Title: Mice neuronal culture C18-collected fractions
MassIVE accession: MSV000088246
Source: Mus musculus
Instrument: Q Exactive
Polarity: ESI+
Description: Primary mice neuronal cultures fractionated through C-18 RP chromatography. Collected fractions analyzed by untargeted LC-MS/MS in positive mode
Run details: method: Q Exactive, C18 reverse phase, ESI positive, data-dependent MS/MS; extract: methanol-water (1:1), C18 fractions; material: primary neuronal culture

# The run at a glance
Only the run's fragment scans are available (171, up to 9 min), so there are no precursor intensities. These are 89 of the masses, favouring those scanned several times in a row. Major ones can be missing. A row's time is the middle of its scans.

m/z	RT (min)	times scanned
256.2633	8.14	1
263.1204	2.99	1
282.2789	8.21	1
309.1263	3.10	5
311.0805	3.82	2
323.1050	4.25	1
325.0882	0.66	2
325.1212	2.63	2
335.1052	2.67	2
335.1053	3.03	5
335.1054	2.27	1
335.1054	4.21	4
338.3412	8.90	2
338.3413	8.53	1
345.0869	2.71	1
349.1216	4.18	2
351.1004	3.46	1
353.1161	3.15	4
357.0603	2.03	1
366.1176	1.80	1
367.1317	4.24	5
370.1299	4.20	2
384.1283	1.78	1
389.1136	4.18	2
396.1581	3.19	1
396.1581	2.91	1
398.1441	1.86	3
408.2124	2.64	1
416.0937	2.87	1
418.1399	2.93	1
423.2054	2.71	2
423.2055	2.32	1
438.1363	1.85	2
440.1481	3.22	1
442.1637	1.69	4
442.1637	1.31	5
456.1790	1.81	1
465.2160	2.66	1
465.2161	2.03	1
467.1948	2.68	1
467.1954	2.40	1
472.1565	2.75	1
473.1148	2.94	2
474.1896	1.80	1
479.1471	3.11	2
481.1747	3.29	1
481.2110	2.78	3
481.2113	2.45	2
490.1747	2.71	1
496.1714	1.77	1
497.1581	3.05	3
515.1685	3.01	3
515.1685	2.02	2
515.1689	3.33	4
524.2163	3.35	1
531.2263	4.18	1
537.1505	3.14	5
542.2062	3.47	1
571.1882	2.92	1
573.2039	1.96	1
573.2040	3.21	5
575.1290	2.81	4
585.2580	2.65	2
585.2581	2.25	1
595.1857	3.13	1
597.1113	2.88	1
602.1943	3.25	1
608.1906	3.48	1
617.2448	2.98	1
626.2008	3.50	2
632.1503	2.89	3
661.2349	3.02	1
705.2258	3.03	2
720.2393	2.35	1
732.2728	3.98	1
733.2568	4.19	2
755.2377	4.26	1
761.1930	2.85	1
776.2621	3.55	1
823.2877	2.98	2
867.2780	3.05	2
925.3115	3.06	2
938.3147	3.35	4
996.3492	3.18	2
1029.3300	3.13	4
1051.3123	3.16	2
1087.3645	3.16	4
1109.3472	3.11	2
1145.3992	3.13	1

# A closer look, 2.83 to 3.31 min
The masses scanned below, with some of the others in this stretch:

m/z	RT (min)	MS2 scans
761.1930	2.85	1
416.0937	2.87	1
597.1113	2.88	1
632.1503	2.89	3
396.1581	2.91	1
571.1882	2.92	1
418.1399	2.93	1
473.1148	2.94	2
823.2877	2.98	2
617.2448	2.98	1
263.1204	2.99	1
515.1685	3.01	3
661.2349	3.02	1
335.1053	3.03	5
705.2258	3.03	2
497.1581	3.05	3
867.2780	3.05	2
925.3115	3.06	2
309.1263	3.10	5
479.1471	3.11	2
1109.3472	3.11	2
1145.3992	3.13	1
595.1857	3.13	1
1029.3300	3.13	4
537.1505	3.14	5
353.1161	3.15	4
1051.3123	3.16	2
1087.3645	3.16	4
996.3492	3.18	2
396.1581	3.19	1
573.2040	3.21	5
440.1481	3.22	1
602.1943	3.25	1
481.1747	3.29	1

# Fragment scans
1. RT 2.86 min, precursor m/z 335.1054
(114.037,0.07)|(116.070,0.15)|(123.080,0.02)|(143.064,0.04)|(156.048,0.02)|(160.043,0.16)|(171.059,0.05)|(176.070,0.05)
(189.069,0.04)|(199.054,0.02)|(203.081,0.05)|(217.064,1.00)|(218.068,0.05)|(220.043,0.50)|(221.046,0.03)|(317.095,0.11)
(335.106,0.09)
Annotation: Penicillin G, C16H18N2O4S, [M+H]+, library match (level 2). SMILES CC1(C)SC2C(N=C(O)Cc3ccccc3)C(=O)N2C1C(=O)O. (Carboxylic acids and derivatives).
Peak formulas, by exact mass: 335.106 = C16H19N2O4S+ (precursor); 317.095 = C16H17N2O3S+ (loss of H2O); 203.081 = C11H11N2O2+ (loss of C5H8O2S); 199.054 = C8H11N2O2S+ (loss of C8H8O2); 171.059 = C7H11N2OS+ (loss of C9H8O3); 156.048 = C7H10NOS+ (loss of C9H9NO3); 143.064 = C6H11N2S+ (loss of C10H8O4); 116.070 = C5H10NO2+; 114.037 = C5H8NS+

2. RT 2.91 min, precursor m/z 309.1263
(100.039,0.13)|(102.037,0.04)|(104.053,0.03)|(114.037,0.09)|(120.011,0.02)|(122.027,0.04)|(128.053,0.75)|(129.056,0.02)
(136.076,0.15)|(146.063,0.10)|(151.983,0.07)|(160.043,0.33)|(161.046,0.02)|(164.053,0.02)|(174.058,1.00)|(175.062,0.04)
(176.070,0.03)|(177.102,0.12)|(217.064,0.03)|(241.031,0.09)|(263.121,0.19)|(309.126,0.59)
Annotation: Ion formula C15H21N2O3S+; adduct and structure open. (p = 0.91). Likely class: Carboxylic acids and derivatives.
Peak formulas, by exact mass: 309.126 = C15H21N2O3S+ (precursor); 263.121 = C14H19N2OS+ (loss of CH2O2); 177.102 = C10H13N2O+ (loss of C5H8O2S); 174.058 = C7H12NO2S+ (loss of C8H9NO); 146.063 = C6H12NOS+ (loss of C9H9NO2); 136.076 = C8H10NO+ (loss of C7H11NO2S); 128.053 = C6H10NS+ (loss of C9H11NO3); 114.037 = C5H8NS+ (loss of C10H13NO3); 100.039 = C4H6NO2+

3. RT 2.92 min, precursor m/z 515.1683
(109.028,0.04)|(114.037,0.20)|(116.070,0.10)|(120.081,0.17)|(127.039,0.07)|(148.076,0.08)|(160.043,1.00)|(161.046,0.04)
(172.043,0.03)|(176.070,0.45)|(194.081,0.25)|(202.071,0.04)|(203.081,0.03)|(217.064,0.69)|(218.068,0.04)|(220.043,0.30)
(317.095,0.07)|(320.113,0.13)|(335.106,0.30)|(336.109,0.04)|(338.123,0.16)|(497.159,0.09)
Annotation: Ion C22H31N2O10S+, likely [M+H]+ of C22H30N2O10S; structure open. This ion alone may not settle the call. (p = 0.80).
Peak formulas, by exact mass: 497.159 = C22H29N2O9S+ (loss of H2O); 338.123 = C16H20NO7+ (loss of C6H11NO3S); 335.106 = C16H19N2O4S+ (loss of C6H12O6); 320.113 = C16H18NO6+ (loss of C6H13NO4S); 317.095 = C16H17N2O3S+ (loss of C6H14O7); 194.081 = C10H12NO3+; 148.076 = C9H10NO+; 127.039 = C6H7O3+; 120.081 = C8H10N+; 116.070 = C5H10NO2+; 114.037 = C5H8NS+; 109.028 = C6H5O2+

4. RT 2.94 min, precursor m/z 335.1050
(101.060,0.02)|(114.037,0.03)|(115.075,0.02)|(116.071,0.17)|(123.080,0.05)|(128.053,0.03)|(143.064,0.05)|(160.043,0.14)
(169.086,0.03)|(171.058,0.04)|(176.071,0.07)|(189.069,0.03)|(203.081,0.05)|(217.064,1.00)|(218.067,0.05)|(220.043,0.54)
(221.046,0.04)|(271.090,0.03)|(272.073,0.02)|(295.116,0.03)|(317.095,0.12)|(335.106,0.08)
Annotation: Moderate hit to Penicillin G, C12SC(C)(C)C(C(=O)O)N1C(=O)C2N=C(O)Cc1ccccc1; C16H18N2O4S as [M+H]+. The formula is firmer than the structure. Class: Organic acids and derivatives / Carboxylic acids and derivatives.
Peak formulas, by exact mass: 335.106 = C16H19N2O4S+ (precursor); 317.095 = C16H17N2O3S+ (loss of H2O); 272.073 = C15H14NO2S+ (loss of CH5NO2); 271.090 = C15H15N2OS+ (loss of CH2O2 + H2O); 203.081 = C11H11N2O2+ (loss of C5H8O2S); 189.069 = C7H13N2O2S+ (loss of C9H6O2); 171.058 = C7H11N2OS+ (loss of C9H8O3); 143.064 = C6H11N2S+ (loss of C10H8O4); 128.053 = C6H10NS+; 116.071 = C5H10NO2+; 114.037 = C5H8NS+

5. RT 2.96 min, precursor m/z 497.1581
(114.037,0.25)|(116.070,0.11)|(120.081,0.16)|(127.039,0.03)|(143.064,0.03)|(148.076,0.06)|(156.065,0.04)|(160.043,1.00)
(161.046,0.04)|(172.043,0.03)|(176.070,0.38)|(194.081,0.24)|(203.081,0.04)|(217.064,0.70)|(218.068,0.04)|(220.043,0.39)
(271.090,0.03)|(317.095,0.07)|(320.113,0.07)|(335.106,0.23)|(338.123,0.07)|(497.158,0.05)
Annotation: Comes out with scan 3, and the two masses fit one molecule, C22H30N2O10S, as [M+H]+ there and [M+H-H2O]+ here. The ion is then C22H29N2O9S+.
Peak formulas, by exact mass: 497.158 = C22H29N2O9S+ (precursor); 338.123 = C16H20NO7+ (loss of C6H9NO2S); 335.106 = C16H19N2O4S+ (loss of C6H10O5); 320.113 = C16H18NO6+ (loss of C6H11NO3S); 317.095 = C16H17N2O3S+ (loss of C6H12O6); 194.081 = C10H12NO3+; 148.076 = C9H10NO+; 120.081 = C8H10N+; 116.070 = C5H10NO2+; 114.037 = C5H8NS+

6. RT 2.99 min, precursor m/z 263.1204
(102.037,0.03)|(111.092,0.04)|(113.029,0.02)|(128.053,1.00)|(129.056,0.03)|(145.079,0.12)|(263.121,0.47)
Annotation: Best ion formula, uncertain: C14H19N2OS+. (p = 0.60).
Peak formulas, by exact mass: 263.121 = C14H19N2OS+ (precursor); 145.079 = C6H13N2S+ (loss of C8H6O); 128.053 = C6H10NS+ (loss of C8H9NO)

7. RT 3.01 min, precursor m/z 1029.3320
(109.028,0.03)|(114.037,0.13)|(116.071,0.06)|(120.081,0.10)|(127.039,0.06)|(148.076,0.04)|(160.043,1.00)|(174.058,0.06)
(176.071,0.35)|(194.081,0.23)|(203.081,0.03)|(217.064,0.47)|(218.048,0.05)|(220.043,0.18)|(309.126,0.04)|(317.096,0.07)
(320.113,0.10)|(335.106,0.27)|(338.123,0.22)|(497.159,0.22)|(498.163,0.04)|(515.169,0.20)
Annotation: Ion C44H61N4O20S2+, likely [2M+H]+ of C22H30N2O10S; structure open. This ion alone may not settle the call. (p = 0.75).
Peak formulas, by exact mass: 218.048 = C8H12NO4S+; 194.081 = C10H12NO3+; 174.058 = C7H12NO2S+; 127.039 = C6H7O3+; 120.081 = C8H10N+; 116.071 = C5H10NO2+; 114.037 = C5H8NS+

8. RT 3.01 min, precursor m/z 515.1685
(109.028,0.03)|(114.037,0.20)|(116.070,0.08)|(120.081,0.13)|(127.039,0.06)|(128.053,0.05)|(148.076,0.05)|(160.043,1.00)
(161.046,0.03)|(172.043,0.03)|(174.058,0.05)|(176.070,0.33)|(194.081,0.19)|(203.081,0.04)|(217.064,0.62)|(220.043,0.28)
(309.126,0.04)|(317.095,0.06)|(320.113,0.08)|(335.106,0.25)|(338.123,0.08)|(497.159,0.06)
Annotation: Ion C22H31N2O10S+, likely [M+H]+ of C22H30N2O10S; structure open. This ion alone may not settle the call. (p = 0.80).
Peak formulas, by exact mass: 497.159 = C22H29N2O9S+ (loss of H2O); 338.123 = C16H20NO7+ (loss of C6H11NO3S); 335.106 = C16H19N2O4S+ (loss of C6H12O6); 320.113 = C16H18NO6+ (loss of C6H13NO4S); 317.095 = C16H17N2O3S+ (loss of C6H14O7); 194.081 = C10H12NO3+; 174.058 = C7H12NO2S+; 148.076 = C9H10NO+; 128.053 = C6H10NS+; 127.039 = C6H7O3+; 120.081 = C8H10N+; 116.070 = C5H10NO2+; 114.037 = C5H8NS+

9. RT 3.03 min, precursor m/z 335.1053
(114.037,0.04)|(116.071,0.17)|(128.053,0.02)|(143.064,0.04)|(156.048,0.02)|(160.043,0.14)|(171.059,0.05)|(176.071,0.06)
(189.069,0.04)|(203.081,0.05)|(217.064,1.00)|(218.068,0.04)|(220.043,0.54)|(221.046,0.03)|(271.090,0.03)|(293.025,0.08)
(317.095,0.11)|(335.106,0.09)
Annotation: [M+H]+ of Penicillin G (C16H18N2O4S); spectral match. CC1(C)SC2C(N=C(O)Cc3ccccc3)C(=O)N2C1C(=O)O. Class: Organic acids and derivatives / Carboxylic acids and derivatives.
Peak formulas, by exact mass: 335.106 = C16H19N2O4S+ (precursor); 317.095 = C16H17N2O3S+ (loss of H2O); 271.090 = C15H15N2OS+ (loss of CH2O2 + H2O); 203.081 = C11H11N2O2+ (loss of C5H8O2S); 171.059 = C7H11N2OS+ (loss of C9H8O3); 156.048 = C7H10NOS+ (loss of C9H9NO3); 143.064 = C6H11N2S+ (loss of C10H8O4); 128.053 = C6H10NS+; 116.071 = C5H10NO2+; 114.037 = C5H8NS+

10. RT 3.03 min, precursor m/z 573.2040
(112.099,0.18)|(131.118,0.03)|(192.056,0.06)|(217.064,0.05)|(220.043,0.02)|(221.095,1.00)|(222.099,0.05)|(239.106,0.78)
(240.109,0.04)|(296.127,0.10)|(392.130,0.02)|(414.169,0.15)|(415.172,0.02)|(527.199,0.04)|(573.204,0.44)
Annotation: Ion C24H37N4O8S2+, likely [M+H]+ of C24H36N4O8S2; structure open. (p = 0.82). Likely class: Carboxylic acids and derivatives.
Candidates for C24H36N4O8S2 [M+H]+, with the chance of each: CC1(C)SC(C(NC(=O)Cc2ccccc2)C(=O)OCCN2CCN(CCS(=O)(=O)O)CC2)NC1C(=O)O (in silico), p=0.13; not listed, p=0.87
Peak formulas, by exact mass: 573.204 = C24H37N4O8S2+ (precursor); 414.169 = C18H28N3O6S+ (loss of C6H9NO2S)

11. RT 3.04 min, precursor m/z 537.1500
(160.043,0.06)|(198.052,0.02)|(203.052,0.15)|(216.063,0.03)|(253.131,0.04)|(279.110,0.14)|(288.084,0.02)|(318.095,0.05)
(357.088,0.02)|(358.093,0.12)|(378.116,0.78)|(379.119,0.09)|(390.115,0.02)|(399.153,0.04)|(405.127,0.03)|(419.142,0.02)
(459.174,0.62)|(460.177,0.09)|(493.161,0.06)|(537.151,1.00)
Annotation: Appears at about the same time as scan 7, and the two masses fit one molecule, C22H30N2O10S, as [2M+H]+ there and [M+Na]+ here. The ion is then C22H30N2NaO10S+.
Candidates for C22H30N2O10S [M+Na]+, with the chance of each: CC1(C)SC(C(NC(=O)Cc2ccccc2)C(=O)OCC(O)C(O)C(O)C(O)C=O)NC1C(=O)O (in silico), p=0.09; CC1(C)SC2C(NC(=O)C(OC3OC(CO)C(O)C(O)C3O)C3=CCC=CC3)C(=O)N2C1C(=O)O (in silico), p=0.04; not listed, p=0.87
Peak formulas, by exact mass: 537.151 = C22H30N2NaO10S+ (precursor); 493.161 = C21H30N2NaO8S+ (loss of CO2); 459.174 = C21H28N2NaO8+ (loss of CH2O2S); 399.153 = C19H24N2NaO6+ (loss of C3H6O4S); 378.116 = C16H21NNaO8+ (loss of C6H9NO2S); 358.093 = C13H21NNaO7S+ (loss of C9H9NO3); 279.110 = C15H16N2NaO2+; 253.131 = C14H18N2NaO+

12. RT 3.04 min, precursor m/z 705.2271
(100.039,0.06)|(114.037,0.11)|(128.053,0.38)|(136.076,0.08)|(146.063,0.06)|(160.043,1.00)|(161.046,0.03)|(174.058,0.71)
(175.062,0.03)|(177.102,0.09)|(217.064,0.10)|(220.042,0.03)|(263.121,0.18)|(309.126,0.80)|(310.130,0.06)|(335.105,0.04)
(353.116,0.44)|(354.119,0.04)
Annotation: Best ion formula, uncertain: C32H41N4O10S2+. (p = 0.81). Likely class: Carboxylic acids and derivatives.
Peak formulas, by exact mass: 263.121 = C14H19N2OS+; 177.102 = C10H13N2O+; 174.058 = C7H12NO2S+; 146.063 = C6H12NOS+; 136.076 = C8H10NO+; 128.053 = C6H10NS+; 114.037 = C5H8NS+; 100.039 = C4H6NO2+

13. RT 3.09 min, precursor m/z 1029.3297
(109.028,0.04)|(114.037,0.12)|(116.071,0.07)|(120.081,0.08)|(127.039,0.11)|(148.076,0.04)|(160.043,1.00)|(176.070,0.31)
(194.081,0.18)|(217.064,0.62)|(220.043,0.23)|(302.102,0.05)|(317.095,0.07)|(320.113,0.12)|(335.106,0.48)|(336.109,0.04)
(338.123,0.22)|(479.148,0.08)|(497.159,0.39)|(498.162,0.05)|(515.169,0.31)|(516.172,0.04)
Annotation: Best ion formula, uncertain: C44H61N4O20S2+. This ion alone may not settle the call. (p = 0.82).
Peak formulas, by exact mass: 194.081 = C10H12NO3+; 127.039 = C6H7O3+; 120.081 = C8H10N+; 116.071 = C5H10NO2+; 114.037 = C5H8NS+; 109.028 = C6H5O2+

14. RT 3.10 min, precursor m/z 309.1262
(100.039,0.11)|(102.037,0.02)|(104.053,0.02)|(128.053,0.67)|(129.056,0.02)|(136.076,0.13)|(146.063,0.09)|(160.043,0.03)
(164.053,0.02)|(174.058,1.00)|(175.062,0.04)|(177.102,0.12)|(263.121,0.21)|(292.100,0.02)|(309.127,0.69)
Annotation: Ion formula C15H21N2O3S+; adduct and structure open. (p = 0.99). Likely class: Carboxylic acids and derivatives.
Peak formulas, by exact mass: 309.127 = C15H21N2O3S+ (precursor); 263.121 = C14H19N2OS+ (loss of CH2O2); 177.102 = C10H13N2O+ (loss of C5H8O2S); 174.058 = C7H12NO2S+ (loss of C8H9NO); 146.063 = C6H12NOS+ (loss of C9H9NO2); 136.076 = C8H10NO+ (loss of C7H11NO2S); 128.053 = C6H10NS+ (loss of C9H11NO3); 100.039 = C4H6NO2+

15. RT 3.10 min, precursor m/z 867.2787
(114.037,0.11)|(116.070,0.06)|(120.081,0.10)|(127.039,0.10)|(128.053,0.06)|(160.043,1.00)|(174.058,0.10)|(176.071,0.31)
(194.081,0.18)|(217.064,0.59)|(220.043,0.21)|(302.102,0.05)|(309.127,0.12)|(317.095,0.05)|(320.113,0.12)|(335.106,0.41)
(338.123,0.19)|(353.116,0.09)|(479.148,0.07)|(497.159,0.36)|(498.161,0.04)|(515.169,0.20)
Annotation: Small ions: 127.039 C6H7O3+, 120.081 C8H10N+, 116.070 C5H10NO2+.

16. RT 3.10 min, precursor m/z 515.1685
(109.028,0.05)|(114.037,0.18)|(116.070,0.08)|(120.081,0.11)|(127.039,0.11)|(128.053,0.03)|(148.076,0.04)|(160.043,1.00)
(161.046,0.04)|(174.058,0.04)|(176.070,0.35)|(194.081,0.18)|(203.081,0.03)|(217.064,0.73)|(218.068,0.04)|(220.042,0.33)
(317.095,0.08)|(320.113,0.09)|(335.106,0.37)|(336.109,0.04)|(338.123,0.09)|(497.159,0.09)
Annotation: Ion formula C22H31N2O10S+; adduct and structure open. This ion alone may not settle the call. (p = 0.92).
Peak formulas, by exact mass: 497.159 = C22H29N2O9S+ (loss of H2O); 338.123 = C16H20NO7+ (loss of C6H11NO3S); 335.106 = C16H19N2O4S+ (loss of C6H12O6); 320.113 = C16H18NO6+ (loss of C6H13NO4S); 317.095 = C16H17N2O3S+ (loss of C6H14O7); 194.081 = C10H12NO3+; 148.076 = C9H10NO+; 127.039 = C6H7O3+; 120.081 = C8H10N+; 116.070 = C5H10NO2+; 114.037 = C5H8NS+; 109.028 = C6H5O2+

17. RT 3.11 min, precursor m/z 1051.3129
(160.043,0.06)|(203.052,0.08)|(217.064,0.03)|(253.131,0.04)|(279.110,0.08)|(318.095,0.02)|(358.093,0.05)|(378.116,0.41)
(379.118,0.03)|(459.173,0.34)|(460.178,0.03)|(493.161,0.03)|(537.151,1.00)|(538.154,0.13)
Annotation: Elutes with scan 7, and together they fit one molecule, C22H30N2O10S, as [2M+H]+ there and [2M+Na]+ here. So this ion is probably C44H60N4NaO20S2+.

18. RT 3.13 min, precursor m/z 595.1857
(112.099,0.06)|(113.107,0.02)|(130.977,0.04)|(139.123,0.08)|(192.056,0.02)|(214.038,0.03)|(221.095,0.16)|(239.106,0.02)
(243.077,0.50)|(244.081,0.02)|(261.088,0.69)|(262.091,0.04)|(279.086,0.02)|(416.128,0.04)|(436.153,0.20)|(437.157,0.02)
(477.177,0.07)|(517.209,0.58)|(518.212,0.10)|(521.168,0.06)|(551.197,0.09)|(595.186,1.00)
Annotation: Elutes with scan 10, and together they fit one molecule, C24H36N4O8S2, as [M+H]+ there and [M+Na]+ here. The ion is then C24H36N4NaO8S2+.
Peak formulas, by exact mass: 595.186 = C24H36N4NaO8S2+ (precursor); 551.197 = C23H36N4NaO6S2+ (loss of CO2); 521.168 = C21H30N4NaO8S+ (loss of C3H6S); 517.209 = C23H34N4NaO6S+ (loss of CH2O2S); 477.177 = C20H30N4NaO6S+ (loss of C4H6O2S); 139.123 = C8H15N2+; 130.977 = C2H4NaO3S+

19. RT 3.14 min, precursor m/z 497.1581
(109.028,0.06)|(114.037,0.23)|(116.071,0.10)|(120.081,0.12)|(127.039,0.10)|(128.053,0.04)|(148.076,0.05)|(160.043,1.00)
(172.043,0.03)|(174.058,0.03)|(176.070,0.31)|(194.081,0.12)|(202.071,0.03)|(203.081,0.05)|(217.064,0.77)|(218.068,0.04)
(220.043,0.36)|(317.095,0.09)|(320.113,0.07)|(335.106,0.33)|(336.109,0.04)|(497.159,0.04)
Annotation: This mass peaks at the same time as that of scan 3, and together they fit one molecule, C22H30N2O10S, as [M+H]+ there and [M+H-H2O]+ here. The ion is then C22H29N2O9S+.
Peak formulas, by exact mass: 497.159 = C22H29N2O9S+ (precursor); 335.106 = C16H19N2O4S+ (loss of C6H10O5); 320.113 = C16H18NO6+ (loss of C6H11NO3S); 317.095 = C16H17N2O3S+ (loss of C6H12O6); 203.081 = C11H11N2O2+; 194.081 = C10H12NO3+; 148.076 = C9H10NO+; 127.039 = C6H7O3+; 120.081 = C8H10N+; 116.071 = C5H10NO2+; 114.037 = C5H8NS+; 109.028 = C6H5O2+

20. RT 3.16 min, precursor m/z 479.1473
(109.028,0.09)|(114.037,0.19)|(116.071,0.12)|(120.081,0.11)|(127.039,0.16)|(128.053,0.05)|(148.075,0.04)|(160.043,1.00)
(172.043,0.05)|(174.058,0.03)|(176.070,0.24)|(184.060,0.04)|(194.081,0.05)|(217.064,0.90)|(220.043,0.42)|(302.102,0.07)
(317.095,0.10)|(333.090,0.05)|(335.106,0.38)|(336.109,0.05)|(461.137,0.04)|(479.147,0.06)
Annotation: Comes out with scan 7, and together they fit one molecule, C22H30N2O10S, as [2M+H]+ there and [M+H-2H2O]+ here. So this ion is probably C22H27N2O8S+.
Peak formulas, by exact mass: 479.147 = C22H27N2O8S+ (precursor); 335.106 = C16H19N2O4S+ (loss of C6H8O4); 333.090 = C16H17N2O4S+ (loss of C6H10O4); 317.095 = C16H17N2O3S+ (loss of C6H10O5); 302.102 = C16H16NO5+ (loss of C6H11NO3S); 194.081 = C10H12NO3+; 172.043 = C7H10NO2S+; 148.075 = C9H10NO+; 128.053 = C6H10NS+; 127.039 = C6H7O3+; 120.081 = C8H10N+; 116.071 = C5H10NO2+; 114.037 = C5H8NS+; 109.028 = C6H5O2+

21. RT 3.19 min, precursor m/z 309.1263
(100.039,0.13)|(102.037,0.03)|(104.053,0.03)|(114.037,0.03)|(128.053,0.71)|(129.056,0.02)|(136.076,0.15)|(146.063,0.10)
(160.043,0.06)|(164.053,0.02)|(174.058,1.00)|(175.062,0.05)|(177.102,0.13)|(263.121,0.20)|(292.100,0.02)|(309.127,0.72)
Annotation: Ion formula C15H21N2O3S+; adduct and structure open. (p = 0.99). Likely class: Carboxylic acids and derivatives.
Peak formulas, by exact mass: 309.127 = C15H21N2O3S+ (precursor); 263.121 = C14H19N2OS+ (loss of CH2O2); 177.102 = C10H13N2O+ (loss of C5H8O2S); 174.058 = C7H12NO2S+ (loss of C8H9NO); 146.063 = C6H12NOS+ (loss of C9H9NO2); 136.076 = C8H10NO+ (loss of C7H11NO2S); 128.053 = C6H10NS+ (loss of C9H11NO3); 100.039 = C4H6NO2+

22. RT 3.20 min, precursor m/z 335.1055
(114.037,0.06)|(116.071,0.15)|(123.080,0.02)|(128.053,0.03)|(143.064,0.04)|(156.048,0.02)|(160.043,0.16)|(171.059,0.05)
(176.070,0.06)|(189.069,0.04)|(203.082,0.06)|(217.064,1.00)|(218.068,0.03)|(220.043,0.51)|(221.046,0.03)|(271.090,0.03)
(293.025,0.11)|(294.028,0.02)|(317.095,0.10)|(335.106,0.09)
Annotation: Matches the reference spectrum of Penicillin G. Formula C16H18N2O4S, ion [M+H]+, structure CC1(C)SC2C(N=C(O)Cc3ccccc3)C(=O)N2C1C(=O)O. Class: Organic acids and derivatives > Carboxylic acids and derivatives.
Peak formulas, by exact mass: 335.106 = C16H19N2O4S+ (precursor); 317.095 = C16H17N2O3S+ (loss of H2O); 271.090 = C15H15N2OS+ (loss of CH2O2 + H2O); 203.082 = C11H11N2O2+ (loss of C5H8O2S); 171.059 = C7H11N2OS+ (loss of C9H8O3); 156.048 = C7H10NOS+ (loss of C9H9NO3); 143.064 = C6H11N2S+ (loss of C10H8O4); 128.053 = C6H10NS+; 116.071 = C5H10NO2+; 114.037 = C5H8NS+

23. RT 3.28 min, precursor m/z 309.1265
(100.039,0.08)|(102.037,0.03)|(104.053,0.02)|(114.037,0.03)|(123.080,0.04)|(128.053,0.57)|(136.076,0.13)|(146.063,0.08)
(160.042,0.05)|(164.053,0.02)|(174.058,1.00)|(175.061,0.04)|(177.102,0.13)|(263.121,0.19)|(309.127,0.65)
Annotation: Ion formula C15H21N2O3S+; adduct and structure open. (p = 0.99). Likely class: Carboxylic acids and derivatives.
Peak formulas, by exact mass: 309.127 = C15H21N2O3S+ (precursor); 263.121 = C14H19N2OS+ (loss of CH2O2); 177.102 = C10H13N2O+ (loss of C5H8O2S); 174.058 = C7H12NO2S+ (loss of C8H9NO); 146.063 = C6H12NOS+ (loss of C9H9NO2); 136.076 = C8H10NO+ (loss of C7H11NO2S); 128.053 = C6H10NS+ (loss of C9H11NO3); 100.039 = C4H6NO2+

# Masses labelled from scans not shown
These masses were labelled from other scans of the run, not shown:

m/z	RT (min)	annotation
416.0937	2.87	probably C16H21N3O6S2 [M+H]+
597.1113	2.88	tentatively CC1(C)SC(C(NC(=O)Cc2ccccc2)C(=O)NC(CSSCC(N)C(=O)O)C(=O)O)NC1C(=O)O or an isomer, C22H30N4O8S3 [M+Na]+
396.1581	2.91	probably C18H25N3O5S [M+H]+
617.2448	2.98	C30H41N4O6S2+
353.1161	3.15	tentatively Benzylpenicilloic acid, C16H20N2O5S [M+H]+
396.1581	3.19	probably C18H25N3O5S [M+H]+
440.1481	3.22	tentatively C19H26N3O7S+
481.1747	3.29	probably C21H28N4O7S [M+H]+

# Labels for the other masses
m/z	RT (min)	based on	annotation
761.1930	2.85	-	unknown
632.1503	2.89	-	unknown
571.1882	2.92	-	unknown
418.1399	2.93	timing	probably [M+Na]+ of the molecule that gives 396.1581 (C18H25N3O5S)
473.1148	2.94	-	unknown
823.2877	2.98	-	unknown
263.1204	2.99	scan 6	tentatively C14H19N2OS+
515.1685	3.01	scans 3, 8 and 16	probably C22H30N2O10S [M+H]+
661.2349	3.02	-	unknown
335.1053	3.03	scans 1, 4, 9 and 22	putatively Penicillin G, C16H18N2O4S [M+H]+
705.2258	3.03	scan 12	tentatively C32H41N4O10S2+
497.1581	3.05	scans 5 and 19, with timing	probably [M+H-H2O]+ of the molecule that gives 515.1685 (C22H30N2O10S)
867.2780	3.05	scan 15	unknown
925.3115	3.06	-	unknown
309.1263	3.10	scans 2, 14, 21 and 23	C15H21N2O3S+
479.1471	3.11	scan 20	probably C22H27N2O8S+
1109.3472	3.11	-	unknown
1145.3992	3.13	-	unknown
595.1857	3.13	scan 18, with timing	probably [M+Na]+ of the molecule that gives 573.2040 (C24H36N4O8S2)
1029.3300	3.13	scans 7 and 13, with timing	probably [2M+H]+ of the molecule that gives 537.1505 (C22H30N2O10S)
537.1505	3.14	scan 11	probably C22H30N2O10S [M+Na]+
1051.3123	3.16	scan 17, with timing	probably [2M+Na]+ of the molecule that gives 537.1505 (C22H30N2O10S)
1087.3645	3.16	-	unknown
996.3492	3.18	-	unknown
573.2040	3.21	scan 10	probably C24H36N4O8S2 [M+H]+
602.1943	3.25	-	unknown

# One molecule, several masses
- At 2.91 min, 2 masses probably come from one molecule, C18H25N3O5S: 396.1581 [M+H]+ and 418.1399 [M+Na]+.
- At 3.01 min, 2 masses probably come from one molecule, C22H30N2O10S: 515.1685 [M+H]+ and 497.1581 [M+H-H2O]+.
- At 3.14 min, 3 masses probably come from one molecule, C22H30N2O10S: 537.1505 [M+Na]+, 1029.3300 [2M+H]+ and 1051.3123 [2M+Na]+.
- At 3.21 min, 2 masses probably come from one molecule, C24H36N4O8S2: 573.2040 [M+H]+ and 595.1857 [M+Na]+.